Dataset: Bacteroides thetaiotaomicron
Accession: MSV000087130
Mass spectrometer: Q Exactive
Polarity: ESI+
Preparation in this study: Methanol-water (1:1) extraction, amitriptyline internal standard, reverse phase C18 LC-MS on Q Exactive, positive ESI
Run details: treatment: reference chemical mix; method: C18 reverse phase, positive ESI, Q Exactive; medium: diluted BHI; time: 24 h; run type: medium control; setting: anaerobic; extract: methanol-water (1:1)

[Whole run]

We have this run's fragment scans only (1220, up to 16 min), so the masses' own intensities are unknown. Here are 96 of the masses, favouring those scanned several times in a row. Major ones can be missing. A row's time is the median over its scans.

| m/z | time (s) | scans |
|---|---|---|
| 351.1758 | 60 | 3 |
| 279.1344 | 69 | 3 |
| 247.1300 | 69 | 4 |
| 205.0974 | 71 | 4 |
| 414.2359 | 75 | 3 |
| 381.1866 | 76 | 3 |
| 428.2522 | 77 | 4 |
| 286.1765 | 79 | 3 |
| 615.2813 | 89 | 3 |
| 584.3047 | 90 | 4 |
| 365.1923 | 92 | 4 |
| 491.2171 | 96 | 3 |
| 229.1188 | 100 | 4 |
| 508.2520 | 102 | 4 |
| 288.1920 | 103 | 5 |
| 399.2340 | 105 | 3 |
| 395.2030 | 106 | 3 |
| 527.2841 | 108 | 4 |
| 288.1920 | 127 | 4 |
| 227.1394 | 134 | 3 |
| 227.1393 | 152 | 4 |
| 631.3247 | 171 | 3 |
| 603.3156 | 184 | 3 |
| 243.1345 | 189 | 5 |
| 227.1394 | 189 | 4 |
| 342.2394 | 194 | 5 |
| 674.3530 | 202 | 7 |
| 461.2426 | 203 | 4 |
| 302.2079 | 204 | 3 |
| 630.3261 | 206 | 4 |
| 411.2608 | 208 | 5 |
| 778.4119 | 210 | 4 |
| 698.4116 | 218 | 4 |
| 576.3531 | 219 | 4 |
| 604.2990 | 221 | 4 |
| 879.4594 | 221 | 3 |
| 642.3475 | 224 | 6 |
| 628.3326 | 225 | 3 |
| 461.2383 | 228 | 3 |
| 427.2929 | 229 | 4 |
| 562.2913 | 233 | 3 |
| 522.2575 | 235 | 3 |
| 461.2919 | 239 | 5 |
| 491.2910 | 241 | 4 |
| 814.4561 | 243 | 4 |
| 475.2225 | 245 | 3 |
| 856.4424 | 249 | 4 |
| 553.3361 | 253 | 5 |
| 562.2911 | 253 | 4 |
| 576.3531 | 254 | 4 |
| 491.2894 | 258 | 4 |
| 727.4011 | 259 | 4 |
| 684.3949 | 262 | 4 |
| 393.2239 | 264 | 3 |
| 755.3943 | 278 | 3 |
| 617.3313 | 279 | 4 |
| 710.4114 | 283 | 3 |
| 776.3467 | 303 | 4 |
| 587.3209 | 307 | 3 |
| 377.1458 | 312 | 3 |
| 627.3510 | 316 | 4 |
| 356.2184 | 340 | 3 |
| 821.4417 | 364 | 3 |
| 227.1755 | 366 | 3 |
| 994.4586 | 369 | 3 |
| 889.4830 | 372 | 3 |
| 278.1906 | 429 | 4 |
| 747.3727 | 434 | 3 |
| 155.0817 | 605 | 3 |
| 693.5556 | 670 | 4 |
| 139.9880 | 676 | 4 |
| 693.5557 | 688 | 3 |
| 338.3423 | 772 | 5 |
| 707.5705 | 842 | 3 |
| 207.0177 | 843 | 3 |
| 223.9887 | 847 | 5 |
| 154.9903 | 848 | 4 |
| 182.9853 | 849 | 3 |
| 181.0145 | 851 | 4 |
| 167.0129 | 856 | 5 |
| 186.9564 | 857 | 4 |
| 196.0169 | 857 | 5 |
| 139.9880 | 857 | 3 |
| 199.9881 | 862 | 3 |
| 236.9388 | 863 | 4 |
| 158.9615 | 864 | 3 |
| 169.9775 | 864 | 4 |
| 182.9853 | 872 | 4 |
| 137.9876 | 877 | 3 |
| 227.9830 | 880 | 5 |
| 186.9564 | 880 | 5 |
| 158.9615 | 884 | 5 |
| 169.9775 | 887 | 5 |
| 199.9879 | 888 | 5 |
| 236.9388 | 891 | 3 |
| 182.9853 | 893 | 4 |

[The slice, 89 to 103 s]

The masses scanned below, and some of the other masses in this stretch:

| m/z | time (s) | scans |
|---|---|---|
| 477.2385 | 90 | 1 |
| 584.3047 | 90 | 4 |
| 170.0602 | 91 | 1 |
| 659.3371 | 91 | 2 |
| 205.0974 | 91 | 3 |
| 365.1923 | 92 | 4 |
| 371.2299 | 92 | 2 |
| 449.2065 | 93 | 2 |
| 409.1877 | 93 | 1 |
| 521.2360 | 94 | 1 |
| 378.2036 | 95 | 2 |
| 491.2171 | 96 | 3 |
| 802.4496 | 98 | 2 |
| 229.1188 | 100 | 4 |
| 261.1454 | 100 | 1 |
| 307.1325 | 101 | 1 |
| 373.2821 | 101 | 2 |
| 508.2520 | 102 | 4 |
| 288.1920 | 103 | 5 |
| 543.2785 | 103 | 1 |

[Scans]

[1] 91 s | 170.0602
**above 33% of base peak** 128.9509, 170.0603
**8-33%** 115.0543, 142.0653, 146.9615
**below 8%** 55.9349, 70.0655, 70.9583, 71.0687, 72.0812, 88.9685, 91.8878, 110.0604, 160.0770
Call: Mass differences fit CO to 142.0653. [M+H-H2O]+ of C11H9NO2; best candidate, uncertain: Indoleacrylic acid, O=C(O)C=Cc1c[nH]c2ccccc12.

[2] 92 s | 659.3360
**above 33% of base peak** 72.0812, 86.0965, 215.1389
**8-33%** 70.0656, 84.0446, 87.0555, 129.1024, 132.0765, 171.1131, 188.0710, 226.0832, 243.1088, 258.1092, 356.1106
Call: Assigned ions: 215.1389 C10H19N2O3+, 86.0965 C5H12N+, 72.0812 C4H10N+. Best ion formula, uncertain: C27H47N8O11+.

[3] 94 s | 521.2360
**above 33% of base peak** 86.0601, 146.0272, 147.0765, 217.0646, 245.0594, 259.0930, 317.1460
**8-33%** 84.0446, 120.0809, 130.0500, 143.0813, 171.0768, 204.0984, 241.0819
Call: Assigned ions: 317.1460 C12H21N4O6+, 147.0765 C5H11N2O3+. C23H33N6O8+; most likely C23H32N6O8 as [M+H]+. No structure assigned. Likely class: Carboxylic acids and derivatives.
Possible structures for C23H32N6O8 [M+H]+ (probability): NCC(=O)NC(Cc1ccccc1)C(=O)N1CC(O)CC1C(=O)NCC(=O)NC(CCC(N)=O)C(=O)O (in silico) (18%); not listed (82%)

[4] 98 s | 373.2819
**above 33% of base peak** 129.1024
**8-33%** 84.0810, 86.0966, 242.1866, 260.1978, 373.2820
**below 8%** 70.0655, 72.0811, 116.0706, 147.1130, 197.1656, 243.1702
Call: [M+H]+ of C18H36N4O4; a weak lead is Lys-Ile-Leu, CCC(C)C(NC(=O)C(N)CCCCN)C(=O)NC(CC(C)C)C(=O)O or something close to it. Likely class: Polypeptides.

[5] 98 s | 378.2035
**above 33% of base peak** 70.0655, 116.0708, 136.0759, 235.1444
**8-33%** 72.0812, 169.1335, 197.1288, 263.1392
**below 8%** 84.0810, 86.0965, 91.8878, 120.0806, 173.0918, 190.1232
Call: Assigned product ions: 235.1444 C13H19N2O2+, 136.0759 C8H10NO+, 116.0708 C5H10NO2+, 70.0655 C4H8N+. C19H28N3O5+; most likely C19H27N3O5 as [M+H]+. No structure assigned. Likely class: Carboxylic acids and derivatives.
Possible structures for C19H27N3O5 [M+H]+ (probability): Val-Tyr-Pro, CC(C)C(N)C(=O)NC(Cc1ccc(O)cc1)C(=O)N1CCCC1C(=O)O (27%); Tyr-Val-Pro, CC(C)C(NC(=O)C(N)Cc1ccc(O)cc1)C(=O)N1CCCC1C(=O)O (20%); not listed (53%)

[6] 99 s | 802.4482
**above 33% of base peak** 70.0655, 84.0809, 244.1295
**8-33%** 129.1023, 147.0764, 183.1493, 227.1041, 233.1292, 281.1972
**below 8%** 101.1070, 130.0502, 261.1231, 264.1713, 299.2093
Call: [M+H]+ of C38H59N9O10; probably CC(NC(=O)C(N)CCCCN)C(=O)NC(C(=O)N1CCCC1C(=O)NC(Cc1ccc(O)cc1)C(=O)N1CCCC1C(=O)NC(CCC(N)=O)C(=O)O)C(C)C or a near isomer. Likely class: Carboxylic acids and derivatives.

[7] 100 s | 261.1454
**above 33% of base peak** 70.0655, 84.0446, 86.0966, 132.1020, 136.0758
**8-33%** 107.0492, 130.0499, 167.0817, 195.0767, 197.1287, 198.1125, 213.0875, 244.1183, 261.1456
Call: Mass differences fit NH3 to 244.1183, CH2O2 + H2O to 197.1287, C5H7NO3 to 132.1020. [M+H]+ of C11H20N2O5; a weak lead is gamma-Glutamylleucine, CC(C)CC(NC(=O)CCC(N)C(=O)O)C(=O)O or something close to it. Likely class: Carboxylic acids and derivatives.
Possible structures for C11H20N2O5 [M+H]+ (probability): gamma-Glutamylleucine, CC(C)CC(NC(=O)CCC(N)C(=O)O)C(=O)O (24%); not listed (76%)

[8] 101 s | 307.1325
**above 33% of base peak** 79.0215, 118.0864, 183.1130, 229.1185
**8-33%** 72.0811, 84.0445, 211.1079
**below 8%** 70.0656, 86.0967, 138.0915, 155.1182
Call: Fragments with one fitting formula: 155.1182 C8H15N2O+, 118.0864 C5H12NO2+, 84.0445 C4H6NO+, 72.0811 C4H10N+. Possible markers: 84.0445 (glutamate or glutamine fragment). Candidate ion formulas, none certain: C12H23N2O5S+, score 0.60. If right, neutral C12H22N2O5S, [M+H]+. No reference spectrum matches.

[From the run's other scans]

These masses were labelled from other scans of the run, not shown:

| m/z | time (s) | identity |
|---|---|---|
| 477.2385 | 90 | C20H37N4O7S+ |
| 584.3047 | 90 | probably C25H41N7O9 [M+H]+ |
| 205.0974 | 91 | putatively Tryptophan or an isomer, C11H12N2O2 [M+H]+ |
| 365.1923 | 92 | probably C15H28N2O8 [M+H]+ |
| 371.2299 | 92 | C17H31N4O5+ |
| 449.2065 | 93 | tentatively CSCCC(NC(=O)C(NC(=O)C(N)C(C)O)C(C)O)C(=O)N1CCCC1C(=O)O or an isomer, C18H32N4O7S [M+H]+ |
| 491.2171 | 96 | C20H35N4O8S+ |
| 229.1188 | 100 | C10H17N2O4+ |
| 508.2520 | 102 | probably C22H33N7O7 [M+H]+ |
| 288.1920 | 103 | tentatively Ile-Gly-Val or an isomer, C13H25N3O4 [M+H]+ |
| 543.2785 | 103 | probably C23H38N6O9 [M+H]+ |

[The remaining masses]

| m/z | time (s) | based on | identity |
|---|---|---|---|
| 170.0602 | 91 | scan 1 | tentatively Indoleacrylic acid, C11H9NO2 [M+H-H2O]+ |
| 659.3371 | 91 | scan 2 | tentatively C27H47N8O11+ |
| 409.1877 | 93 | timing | probably [2M+H]+ of the molecule that gives 205.0974 (putatively Tryptophan or an isomer) |
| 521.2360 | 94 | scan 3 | probably C23H32N6O8 [M+H]+ |
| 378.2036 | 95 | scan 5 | probably C19H27N3O5 [M+H]+ |
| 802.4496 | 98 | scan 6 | likely CC(NC(=O)C(N)CCCCN)C(=O)NC(C(=O)N1CCCC1C(=O)NC(Cc1ccc(O)cc1)C(=O)N1CCCC1C(=O)NC(CCC(N)=O)C(=O)O)C(C)C or an isomer, C38H59N9O10 [M+H]+ |
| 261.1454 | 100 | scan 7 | tentatively gamma-Glutamylleucine or an isomer, C11H20N2O5 [M+H]+ |
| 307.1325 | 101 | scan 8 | no label |
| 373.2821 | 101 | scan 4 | tentatively Lys-Ile-Leu or an isomer, C18H36N4O4 [M+H]+ |

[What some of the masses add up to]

- At 91 s, 2 masses probably come from one molecule, putatively Tryptophan or an isomer (C11H12N2O2): 205.0974 [M+H]+ and 409.1877 [2M+H]+.